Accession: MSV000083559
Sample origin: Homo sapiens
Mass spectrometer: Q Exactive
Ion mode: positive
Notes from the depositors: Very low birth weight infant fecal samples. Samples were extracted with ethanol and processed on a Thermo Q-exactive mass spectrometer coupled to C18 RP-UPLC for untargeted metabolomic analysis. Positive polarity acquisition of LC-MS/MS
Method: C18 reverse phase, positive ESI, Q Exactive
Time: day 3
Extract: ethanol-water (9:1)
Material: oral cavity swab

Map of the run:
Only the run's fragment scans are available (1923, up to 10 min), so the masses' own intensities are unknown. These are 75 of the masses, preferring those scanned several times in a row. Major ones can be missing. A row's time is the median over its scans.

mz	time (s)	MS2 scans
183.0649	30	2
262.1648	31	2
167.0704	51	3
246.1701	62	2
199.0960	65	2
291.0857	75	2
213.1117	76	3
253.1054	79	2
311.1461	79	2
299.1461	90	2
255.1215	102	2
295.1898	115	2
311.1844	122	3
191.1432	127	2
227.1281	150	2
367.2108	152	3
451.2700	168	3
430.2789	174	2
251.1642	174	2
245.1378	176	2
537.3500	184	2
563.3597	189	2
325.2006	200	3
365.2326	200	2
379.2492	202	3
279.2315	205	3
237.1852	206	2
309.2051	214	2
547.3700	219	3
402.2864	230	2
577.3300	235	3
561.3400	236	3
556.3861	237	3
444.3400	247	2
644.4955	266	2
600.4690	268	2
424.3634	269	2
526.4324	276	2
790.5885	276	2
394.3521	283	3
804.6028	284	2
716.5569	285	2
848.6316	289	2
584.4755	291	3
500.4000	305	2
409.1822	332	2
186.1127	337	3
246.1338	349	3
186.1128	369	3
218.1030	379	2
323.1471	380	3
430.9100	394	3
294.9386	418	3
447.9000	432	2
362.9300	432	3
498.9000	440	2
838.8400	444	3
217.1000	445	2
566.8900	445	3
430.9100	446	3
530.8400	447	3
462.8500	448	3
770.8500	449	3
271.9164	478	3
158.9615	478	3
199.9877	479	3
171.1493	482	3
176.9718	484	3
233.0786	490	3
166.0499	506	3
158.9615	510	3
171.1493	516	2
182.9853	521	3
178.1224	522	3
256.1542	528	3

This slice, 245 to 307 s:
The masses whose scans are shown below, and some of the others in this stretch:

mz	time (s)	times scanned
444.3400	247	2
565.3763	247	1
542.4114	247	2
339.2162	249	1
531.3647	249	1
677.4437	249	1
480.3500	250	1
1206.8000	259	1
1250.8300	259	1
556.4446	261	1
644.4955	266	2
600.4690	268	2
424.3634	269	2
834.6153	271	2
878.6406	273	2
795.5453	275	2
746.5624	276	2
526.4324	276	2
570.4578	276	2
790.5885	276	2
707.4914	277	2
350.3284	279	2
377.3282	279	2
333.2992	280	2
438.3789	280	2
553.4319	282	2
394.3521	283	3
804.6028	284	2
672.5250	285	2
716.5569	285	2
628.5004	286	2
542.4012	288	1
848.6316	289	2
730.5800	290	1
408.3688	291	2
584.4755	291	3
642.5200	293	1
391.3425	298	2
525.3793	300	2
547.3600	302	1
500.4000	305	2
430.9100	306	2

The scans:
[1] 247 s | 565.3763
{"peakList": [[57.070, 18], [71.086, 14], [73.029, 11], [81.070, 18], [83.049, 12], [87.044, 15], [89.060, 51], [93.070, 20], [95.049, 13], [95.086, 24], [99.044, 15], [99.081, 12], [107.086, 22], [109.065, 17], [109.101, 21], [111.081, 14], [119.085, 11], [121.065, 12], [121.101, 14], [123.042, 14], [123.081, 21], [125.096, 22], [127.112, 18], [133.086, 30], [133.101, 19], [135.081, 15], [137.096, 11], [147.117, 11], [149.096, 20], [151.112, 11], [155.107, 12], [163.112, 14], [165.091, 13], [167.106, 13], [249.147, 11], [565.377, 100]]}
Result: By mass alone: 163.112 C11H15O+, 151.112 C10H15O+, 147.117 C11H15+, 137.096 C9H13O+, 133.101 C10H13+, 133.086 C6H13O3+, 127.112 C8H15O+, 121.065 C8H9O+, 119.085 C9H11+, 111.081 C7H11O+, 109.101 C8H13+, 109.065 C7H9O+, 107.086 C8H11+, 99.081 C6H11O+, 99.044 C5H7O2+, 95.086 C7H11+, 95.049 C6H7O+, 93.070 C7H9+, 89.060 C4H9O2+, 87.044 C4H7O2+, 83.049 C5H7O+, 81.070 C6H9+, 73.029 C3H5O2+, 71.086 C5H11+, 57.070 C4H9+. Often a marker: 133.086 (polyethylene glycol unit), 89.060 (polyethylene glycol unit); isomers are possible. No confident formula. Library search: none.

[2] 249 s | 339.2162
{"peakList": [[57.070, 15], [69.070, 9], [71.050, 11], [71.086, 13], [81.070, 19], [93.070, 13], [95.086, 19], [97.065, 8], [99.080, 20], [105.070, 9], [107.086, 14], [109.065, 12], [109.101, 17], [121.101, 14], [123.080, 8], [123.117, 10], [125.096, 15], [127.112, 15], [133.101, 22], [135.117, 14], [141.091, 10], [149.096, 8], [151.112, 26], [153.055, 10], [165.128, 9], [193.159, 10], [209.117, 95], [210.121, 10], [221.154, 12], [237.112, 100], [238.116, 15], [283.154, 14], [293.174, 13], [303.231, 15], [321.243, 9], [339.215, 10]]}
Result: Tentative composition C19H31O5+. Confidence 0.84.
Peaks:
m/z 57.070 C4H9+
m/z 69.070 C5H9+
m/z 71.050 C4H7O+
m/z 71.086 C5H11+
m/z 81.070 C6H9+
m/z 93.070 C7H9+
m/z 95.086 C7H11+
m/z 97.065 C6H9O+
m/z 99.080 C6H11O+
m/z 105.070 C8H9+
m/z 107.086 C8H11+
m/z 109.065 C7H9O+
m/z 109.101 C8H13+
m/z 123.117 C9H15+
m/z 127.112 C8H15O+
m/z 133.101 C10H13+
m/z 135.117 C10H15+
m/z 141.091 C8H13O2+
m/z 151.112 C10H15O+
m/z 153.055 C8H9O3+
m/z 165.128 C11H17O+
m/z 193.159 C13H21O+
m/z 209.117 C12H17O3+
m/z 221.154 C14H21O2+
m/z 237.112 C13H17O4+
m/z 283.154 C15H23O5+ (loss of C4H8)
m/z 293.174 C17H25O4+ (loss of C2H6O)
m/z 339.215 C19H31O5+ precursor

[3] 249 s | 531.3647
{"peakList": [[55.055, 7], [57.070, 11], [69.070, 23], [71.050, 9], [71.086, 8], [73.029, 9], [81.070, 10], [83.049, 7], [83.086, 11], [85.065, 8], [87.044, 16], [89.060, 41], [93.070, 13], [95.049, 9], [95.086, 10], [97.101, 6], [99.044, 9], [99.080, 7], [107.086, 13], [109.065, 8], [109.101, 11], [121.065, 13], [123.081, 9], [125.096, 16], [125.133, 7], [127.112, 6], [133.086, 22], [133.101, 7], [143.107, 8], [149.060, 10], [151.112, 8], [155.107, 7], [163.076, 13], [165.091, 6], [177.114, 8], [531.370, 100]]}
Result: By mass alone: 155.107 C9H15O2+, 151.112 C10H15O+, 143.107 C8H15O2+, 133.101 C10H13+, 133.086 C6H13O3+, 127.112 C8H15O+, 125.133 C9H17+, 121.065 C8H9O+, 109.101 C8H13+, 109.065 C7H9O+, 107.086 C8H11+, 99.080 C6H11O+, 99.044 C5H7O2+, 97.101 C7H13+, 95.086 C7H11+, 95.049 C6H7O+, 93.070 C7H9+, 89.060 C4H9O2+, 87.044 C4H7O2+, 85.065 C5H9O+, 83.086 C6H11+, 83.049 C5H7O+, 81.070 C6H9+, 73.029 C3H5O2+, 71.086 C5H11+, 71.050 C4H7O+, 69.070 C5H9+, 57.070 C4H9+, 55.055 C4H7+. Often a marker: 133.086 (polyethylene glycol unit), 89.060 (polyethylene glycol unit); isomers are possible. Tentative formulas, best first: C27H51N2O8+, score 0.47. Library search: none.

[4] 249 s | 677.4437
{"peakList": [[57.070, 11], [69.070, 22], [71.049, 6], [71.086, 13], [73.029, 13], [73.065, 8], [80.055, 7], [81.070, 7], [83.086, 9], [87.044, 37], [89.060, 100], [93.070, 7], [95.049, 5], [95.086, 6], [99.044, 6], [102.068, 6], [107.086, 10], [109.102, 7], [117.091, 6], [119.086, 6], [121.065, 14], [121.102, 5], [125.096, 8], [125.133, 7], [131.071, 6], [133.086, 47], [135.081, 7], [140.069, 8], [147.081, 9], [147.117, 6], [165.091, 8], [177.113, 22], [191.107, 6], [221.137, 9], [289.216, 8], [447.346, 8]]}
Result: By mass alone: 147.117 C11H15+, 133.086 C6H13O3+, 131.071 C6H11O3+, 125.133 C9H17+, 121.065 C8H9O+, 119.086 C9H11+, 117.091 C6H13O2+, 109.102 C8H13+, 107.086 C8H11+, 99.044 C5H7O2+, 95.086 C7H11+, 95.049 C6H7O+, 93.070 C7H9+, 89.060 C4H9O2+, 87.044 C4H7O2+, 83.086 C6H11+, 81.070 C6H9+, 73.065 C4H9O+, 73.029 C3H5O2+, 71.086 C5H11+, 71.049 C4H7O+, 69.070 C5H9+, 57.070 C4H9+. Often a marker: 133.086 (polyethylene glycol unit), 89.060 (polyethylene glycol unit); isomers are possible. No confident formula. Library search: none.

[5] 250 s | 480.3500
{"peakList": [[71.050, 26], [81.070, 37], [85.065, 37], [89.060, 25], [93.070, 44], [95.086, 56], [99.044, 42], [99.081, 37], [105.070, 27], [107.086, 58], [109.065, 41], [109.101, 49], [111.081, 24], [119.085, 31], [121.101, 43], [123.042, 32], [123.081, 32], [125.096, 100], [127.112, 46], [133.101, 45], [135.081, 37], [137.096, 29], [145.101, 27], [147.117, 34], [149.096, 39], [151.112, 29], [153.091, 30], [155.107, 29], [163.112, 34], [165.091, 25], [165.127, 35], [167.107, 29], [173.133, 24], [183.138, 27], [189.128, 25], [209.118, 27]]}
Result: By mass alone: 173.133 C13H17+, 167.107 C10H15O2+, 165.127 C11H17O+, 163.112 C11H15O+, 155.107 C9H15O2+, 151.112 C10H15O+, 147.117 C11H15+, 145.101 C11H13+, 137.096 C9H13O+, 133.101 C10H13+, 127.112 C8H15O+, 119.085 C9H11+, 111.081 C7H11O+, 109.101 C8H13+, 109.065 C7H9O+, 107.086 C8H11+, 105.070 C8H9+, 99.081 C6H11O+, 99.044 C5H7O2+, 95.086 C7H11+, 93.070 C7H9+, 89.060 C4H9O2+, 85.065 C5H9O+, 81.070 C6H9+, 71.050 C4H7O+. Often a marker: 89.060 (polyethylene glycol unit); isomers are possible. Tentative formulas, best first: C28H50NO3S+, score 0.38. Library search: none.

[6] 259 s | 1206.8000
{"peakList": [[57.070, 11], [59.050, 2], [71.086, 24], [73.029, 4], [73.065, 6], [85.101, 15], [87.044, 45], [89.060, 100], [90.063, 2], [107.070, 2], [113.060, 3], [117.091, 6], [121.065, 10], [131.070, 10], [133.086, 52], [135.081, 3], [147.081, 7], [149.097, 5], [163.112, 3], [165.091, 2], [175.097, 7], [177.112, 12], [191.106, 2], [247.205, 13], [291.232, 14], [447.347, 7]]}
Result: Likely CCCCCCCCCc1ccc(OCCOCCOCCOCCOCCOCCOCCOCCOCCOCCOCCOCCOCCOCCOCCOCCOCCOCCOCCOCCOCCOCCO)cc1 (C59H112O23, [M+NH4]+). Confidence 0.70.
Peaks:
m/z 57.070 C4H9+ (piece *CCCC)
m/z 71.086 C5H11+ (piece *CCCCC)
m/z 73.065 C4H9O+
m/z 85.101 C6H13+ (piece *CCCCCC)
m/z 87.044 C4H7O2+
m/z 89.060 C4H9O2+ (piece *CCOCCO)
m/z 117.091 C6H13O2+
m/z 121.065 C8H9O+
m/z 131.070 C6H11O3+
m/z 133.086 C6H13O3+ (piece *CCOCCOCCO)
m/z 147.081 C10H11O+
m/z 175.097 C8H15O4+
m/z 177.112 C8H17O4+ (piece *CCOCCOCCOCCO)
m/z 247.205 C17H27O+ (piece *CCOc1ccc(CCCCCCCCC)cc1)
m/z 291.232 C19H31O2+ (piece *CCOCCOc1ccc(CCCCCCCCC)cc1)
m/z 447.347 C28H47O4+
Structure candidates for C59H112O23 [M+NH4]+, most likely first:
CCCCCCCCCc1ccc(OCCOCCOCCOCCOCCOCCOCCOCCOCCOCCOCCOCCOCCOCCOCCOCCOCCOCCOCCOCCOCCOCCO)cc1 (0.70)
something else (0.30)

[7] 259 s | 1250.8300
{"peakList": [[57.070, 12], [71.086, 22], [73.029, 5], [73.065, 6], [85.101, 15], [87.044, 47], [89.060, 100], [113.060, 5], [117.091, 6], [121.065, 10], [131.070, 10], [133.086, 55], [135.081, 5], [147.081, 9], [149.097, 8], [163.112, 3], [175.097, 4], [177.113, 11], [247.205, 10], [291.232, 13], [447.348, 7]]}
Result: By mass alone: 133.086 C6H13O3+, 131.070 C6H11O3+, 121.065 C8H9O+, 117.091 C6H13O2+, 89.060 C4H9O2+, 87.044 C4H7O2+, 85.101 C6H13+, 73.065 C4H9O+, 73.029 C3H5O2+, 71.086 C5H11+, 57.070 C4H9+. Often a marker: 133.086 (polyethylene glycol unit), 89.060 (polyethylene glycol unit); isomers are possible. No confident formula. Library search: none.

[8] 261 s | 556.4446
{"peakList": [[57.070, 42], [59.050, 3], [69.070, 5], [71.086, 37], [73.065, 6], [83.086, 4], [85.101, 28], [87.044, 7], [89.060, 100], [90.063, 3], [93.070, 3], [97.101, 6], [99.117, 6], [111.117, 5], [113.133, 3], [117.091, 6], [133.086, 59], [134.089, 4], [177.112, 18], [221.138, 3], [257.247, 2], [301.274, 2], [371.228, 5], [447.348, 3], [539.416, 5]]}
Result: [M+NH4]+ of C28H58O9; probably Octaethylene glycol monododecyl ether, CCCCCCCCCCCCOCCOCCOCCOCCOCCOCCOCCOCCO or a near isomer. Confidence 0.74. Class: Organooxygen compounds.
Peaks:
m/z 57.070 C4H9+
m/z 69.070 C5H9+
m/z 71.086 C5H11+
m/z 73.065 C4H9O+
m/z 85.101 C6H13+
m/z 87.044 C4H7O2+
m/z 89.060 C4H9O2+
m/z 97.101 C7H13+
m/z 99.117 C7H15+
m/z 111.117 C8H15+
m/z 117.091 C6H13O2+
m/z 133.086 C6H13O3+
m/z 177.112 C8H17O4+
m/z 371.228 C16H35O9+
m/z 539.416 C28H59O9+ (loss of NH3)

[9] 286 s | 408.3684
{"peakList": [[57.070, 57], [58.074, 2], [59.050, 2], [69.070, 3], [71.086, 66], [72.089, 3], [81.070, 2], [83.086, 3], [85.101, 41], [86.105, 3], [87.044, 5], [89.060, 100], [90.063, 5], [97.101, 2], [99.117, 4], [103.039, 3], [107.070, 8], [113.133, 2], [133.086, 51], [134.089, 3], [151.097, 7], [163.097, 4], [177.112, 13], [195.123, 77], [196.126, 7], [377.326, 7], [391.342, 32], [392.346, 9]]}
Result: Tentatively 2-[2-[2-(2-tetradecoxyethoxy)ethoxy]ethoxy]ethanol, CCCCCCCCCCCCCCOCCOCCOCCOCCO or a related isomer (C22H46O5, [M+NH4]+). Confidence 0.69.
Peaks:
m/z 57.070 C4H9+
m/z 71.086 C5H11+
m/z 85.101 C6H13+
m/z 87.044 C4H7O2+
m/z 107.070 C4H11O3+
m/z 151.097 C6H15O4+
m/z 163.097 C7H15O4+
m/z 195.123 C8H19O5+
m/z 377.326 C21H45O5+ (loss of CH5N)
m/z 391.342 C22H47O5+ (loss of NH3)

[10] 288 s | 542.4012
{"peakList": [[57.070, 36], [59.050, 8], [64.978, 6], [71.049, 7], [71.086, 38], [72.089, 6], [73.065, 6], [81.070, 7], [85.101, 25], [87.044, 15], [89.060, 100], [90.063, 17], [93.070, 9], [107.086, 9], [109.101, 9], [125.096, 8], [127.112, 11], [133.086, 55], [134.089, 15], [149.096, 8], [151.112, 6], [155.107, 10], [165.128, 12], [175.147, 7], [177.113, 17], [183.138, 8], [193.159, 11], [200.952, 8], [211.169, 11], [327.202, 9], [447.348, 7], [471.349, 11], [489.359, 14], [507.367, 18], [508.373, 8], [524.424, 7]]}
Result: By mass alone: 165.128 C11H17O+, 155.107 C9H15O2+, 151.112 C10H15O+, 133.086 C6H13O3+, 127.112 C8H15O+, 109.101 C8H13+, 107.086 C8H11+, 93.070 C7H9+, 89.060 C4H9O2+, 87.044 C4H7O2+, 85.101 C6H13+, 81.070 C6H9+, 73.065 C4H9O+, 71.086 C5H11+, 71.049 C4H7O+, 59.050 C3H7O+, 57.070 C4H9+. Often a marker: 133.086 (polyethylene glycol unit), 89.060 (polyethylene glycol unit); isomers are possible. No confident formula. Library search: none.

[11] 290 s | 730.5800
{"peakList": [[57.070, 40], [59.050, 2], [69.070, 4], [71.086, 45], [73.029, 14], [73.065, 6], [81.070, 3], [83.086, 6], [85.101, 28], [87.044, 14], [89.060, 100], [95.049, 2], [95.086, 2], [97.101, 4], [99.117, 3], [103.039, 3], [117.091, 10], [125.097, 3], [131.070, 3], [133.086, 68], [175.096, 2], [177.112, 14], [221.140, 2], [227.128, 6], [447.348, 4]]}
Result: By mass alone: 133.086 C6H13O3+, 117.091 C6H13O2+, 89.060 C4H9O2+, 87.044 C4H7O2+, 85.101 C6H13+, 83.086 C6H11+, 73.065 C4H9O+, 73.029 C3H5O2+, 71.086 C5H11+, 57.070 C4H9+. Often a marker: 133.086 (polyethylene glycol unit), 89.060 (polyethylene glycol unit); isomers are possible. Tentative formulas, best first: C41H80NO9+, score 0.21. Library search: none.

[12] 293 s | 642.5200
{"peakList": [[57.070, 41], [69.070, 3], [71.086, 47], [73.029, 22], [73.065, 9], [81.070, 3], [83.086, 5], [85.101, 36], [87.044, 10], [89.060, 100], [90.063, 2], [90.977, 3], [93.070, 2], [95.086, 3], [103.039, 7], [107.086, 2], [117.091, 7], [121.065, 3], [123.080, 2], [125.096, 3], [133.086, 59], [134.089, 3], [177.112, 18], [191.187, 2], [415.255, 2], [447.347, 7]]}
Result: By mass alone: 133.086 C6H13O3+, 117.091 C6H13O2+, 103.039 C4H7O3+, 89.060 C4H9O2+, 87.044 C4H7O2+, 85.101 C6H13+, 83.086 C6H11+, 73.065 C4H9O+, 73.029 C3H5O2+, 71.086 C5H11+, 57.070 C4H9+. Often a marker: 133.086 (polyethylene glycol unit), 89.060 (polyethylene glycol unit); isomers are possible. No confident formula. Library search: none.

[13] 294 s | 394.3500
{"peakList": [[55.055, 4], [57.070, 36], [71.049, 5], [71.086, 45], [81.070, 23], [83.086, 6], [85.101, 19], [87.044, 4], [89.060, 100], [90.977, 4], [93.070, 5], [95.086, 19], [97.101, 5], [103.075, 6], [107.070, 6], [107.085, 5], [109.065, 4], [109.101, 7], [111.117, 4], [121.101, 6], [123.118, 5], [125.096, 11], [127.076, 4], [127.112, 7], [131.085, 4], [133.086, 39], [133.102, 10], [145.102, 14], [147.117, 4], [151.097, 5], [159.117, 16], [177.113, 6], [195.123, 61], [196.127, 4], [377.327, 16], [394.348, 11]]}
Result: By mass alone: 159.117 C12H15+, 145.102 C11H13+, 133.102 C10H13+, 133.086 C6H13O3+, 123.118 C9H15+, 109.101 C8H13+, 107.085 C8H11+, 107.070 C4H11O3+, 95.086 C7H11+, 89.060 C4H9O2+, 85.101 C6H13+, 83.086 C6H11+, 81.070 C6H9+, 71.086 C5H11+, 57.070 C4H9+. Often a marker: 133.086 (polyethylene glycol unit), 89.060 (polyethylene glycol unit); isomers are possible. No confident formula. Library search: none.

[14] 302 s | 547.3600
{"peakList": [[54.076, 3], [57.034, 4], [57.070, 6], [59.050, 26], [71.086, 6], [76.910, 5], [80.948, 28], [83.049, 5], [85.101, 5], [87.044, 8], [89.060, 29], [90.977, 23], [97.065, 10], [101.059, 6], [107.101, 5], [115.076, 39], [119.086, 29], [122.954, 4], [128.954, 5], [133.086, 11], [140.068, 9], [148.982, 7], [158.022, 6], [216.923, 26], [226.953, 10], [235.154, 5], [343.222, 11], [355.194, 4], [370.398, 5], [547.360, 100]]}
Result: Tentative composition C30H52NaO7+. Another ion of the same compound would help confirm this. Confidence 0.61.
Peaks:
m/z 57.034 C3H5O+
m/z 57.070 C4H9+
m/z 59.050 C3H7O+
m/z 71.086 C5H11+
m/z 83.049 C5H7O+
m/z 85.101 C6H13+
m/z 87.044 C4H7O2+
m/z 97.065 C6H9O+
m/z 101.059 C5H9O2+
m/z 115.076 C6H11O2+
m/z 119.086 C9H11+
m/z 235.154 C11H23O5+
m/z 547.360 C30H52NaO7+ precursor

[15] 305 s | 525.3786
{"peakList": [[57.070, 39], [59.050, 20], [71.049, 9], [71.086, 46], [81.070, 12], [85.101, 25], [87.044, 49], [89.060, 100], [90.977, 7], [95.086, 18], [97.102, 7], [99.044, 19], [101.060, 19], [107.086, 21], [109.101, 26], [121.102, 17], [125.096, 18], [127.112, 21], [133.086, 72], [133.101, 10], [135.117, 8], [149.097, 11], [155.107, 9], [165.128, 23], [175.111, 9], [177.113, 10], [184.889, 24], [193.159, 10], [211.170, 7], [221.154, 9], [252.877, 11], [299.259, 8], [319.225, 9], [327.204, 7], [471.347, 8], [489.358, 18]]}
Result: Tentative composition C30H53O7+. Confidence 0.60.
Peaks:
m/z 57.070 C4H9+
m/z 59.050 C3H7O+
m/z 71.049 C4H7O+
m/z 71.086 C5H11+
m/z 81.070 C6H9+
m/z 85.101 C6H13+
m/z 87.044 C4H7O2+
m/z 95.086 C7H11+
m/z 97.102 C7H13+
m/z 99.044 C5H7O2+
m/z 101.060 C5H9O2+
m/z 107.086 C8H11+
m/z 109.101 C8H13+
m/z 127.112 C8H15O+
m/z 133.101 C10H13+
m/z 135.117 C10H15+
m/z 155.107 C9H15O2+
m/z 165.128 C11H17O+
m/z 175.111 C12H15O+
m/z 193.159 C13H21O+
m/z 211.170 C13H23O2+
m/z 221.154 C14H21O2+
m/z 299.259 C18H35O3+
m/z 471.347 C30H47O4+ (loss of 3 H2O)
m/z 489.358 C30H49O5+ (loss of 2 H2O)

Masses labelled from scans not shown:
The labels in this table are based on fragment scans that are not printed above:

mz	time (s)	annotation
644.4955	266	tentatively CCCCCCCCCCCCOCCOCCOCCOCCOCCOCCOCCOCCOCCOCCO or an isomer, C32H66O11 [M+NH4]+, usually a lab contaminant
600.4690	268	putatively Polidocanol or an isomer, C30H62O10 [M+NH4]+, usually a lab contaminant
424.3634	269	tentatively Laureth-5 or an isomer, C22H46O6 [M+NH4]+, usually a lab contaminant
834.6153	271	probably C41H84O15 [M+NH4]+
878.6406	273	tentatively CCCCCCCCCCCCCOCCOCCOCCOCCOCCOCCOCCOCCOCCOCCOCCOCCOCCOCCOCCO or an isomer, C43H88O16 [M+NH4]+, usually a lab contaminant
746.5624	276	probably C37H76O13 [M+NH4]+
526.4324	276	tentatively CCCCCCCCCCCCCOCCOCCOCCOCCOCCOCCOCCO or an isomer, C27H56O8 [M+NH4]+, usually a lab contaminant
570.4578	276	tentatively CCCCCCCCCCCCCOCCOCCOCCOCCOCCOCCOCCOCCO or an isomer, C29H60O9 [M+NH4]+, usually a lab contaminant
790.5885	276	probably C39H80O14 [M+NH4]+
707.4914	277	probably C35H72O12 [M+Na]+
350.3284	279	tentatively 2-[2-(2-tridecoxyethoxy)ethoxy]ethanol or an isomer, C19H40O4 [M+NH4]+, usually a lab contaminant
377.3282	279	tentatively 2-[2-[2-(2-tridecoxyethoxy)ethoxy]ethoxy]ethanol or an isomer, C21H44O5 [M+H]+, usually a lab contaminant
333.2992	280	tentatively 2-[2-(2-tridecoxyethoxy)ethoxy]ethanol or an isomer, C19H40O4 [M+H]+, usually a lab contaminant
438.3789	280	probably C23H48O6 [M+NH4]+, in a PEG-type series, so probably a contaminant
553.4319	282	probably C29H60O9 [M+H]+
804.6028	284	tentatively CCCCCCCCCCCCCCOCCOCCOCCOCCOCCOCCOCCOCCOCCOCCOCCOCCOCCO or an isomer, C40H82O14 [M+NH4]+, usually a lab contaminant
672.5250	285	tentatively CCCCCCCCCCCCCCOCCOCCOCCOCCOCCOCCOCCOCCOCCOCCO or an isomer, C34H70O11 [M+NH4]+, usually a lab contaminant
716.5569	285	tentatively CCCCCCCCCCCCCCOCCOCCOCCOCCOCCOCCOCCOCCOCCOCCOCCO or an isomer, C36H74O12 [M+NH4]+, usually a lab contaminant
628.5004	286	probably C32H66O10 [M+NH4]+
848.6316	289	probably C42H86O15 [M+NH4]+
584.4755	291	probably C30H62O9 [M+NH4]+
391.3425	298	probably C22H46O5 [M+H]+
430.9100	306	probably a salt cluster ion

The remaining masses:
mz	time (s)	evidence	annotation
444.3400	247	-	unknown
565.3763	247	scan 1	unknown
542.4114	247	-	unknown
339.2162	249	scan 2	tentatively C19H31O5+
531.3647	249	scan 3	unknown
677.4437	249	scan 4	unknown
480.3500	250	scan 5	unknown
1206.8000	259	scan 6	likely CCCCCCCCCc1ccc(OCCOCCOCCOCCOCCOCCOCCOCCOCCOCCOCCOCCOCCOCCOCCOCCOCCOCCOCCOCCOCCOCCO)cc1, C59H112O23 [M+NH4]+, usually a lab contaminant
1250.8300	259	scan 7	unknown
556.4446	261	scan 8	likely Octaethylene glycol monododecyl ether or an isomer, C28H58O9 [M+NH4]+, usually a lab contaminant
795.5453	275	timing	probably [M+Na]+ of the molecule that gives 790.5885 (C39H80O14)
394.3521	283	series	likely a PEG-type polymer or detergent, in a series 44.026 Da apart in neutral mass
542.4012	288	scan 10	unknown
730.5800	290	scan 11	unknown
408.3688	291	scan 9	tentatively 2-[2-[2-(2-tetradecoxyethoxy)ethoxy]ethoxy]ethanol or an isomer, C22H46O5 [M+NH4]+, usually a lab contaminant
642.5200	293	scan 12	unknown
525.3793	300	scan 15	tentatively C30H53O7+
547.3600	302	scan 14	tentatively C30H52NaO7+
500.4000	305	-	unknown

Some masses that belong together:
- At 276 s, 2 masses probably come from one molecule, C39H80O14: 790.5885 [M+NH4]+ and 795.5453 [M+Na]+.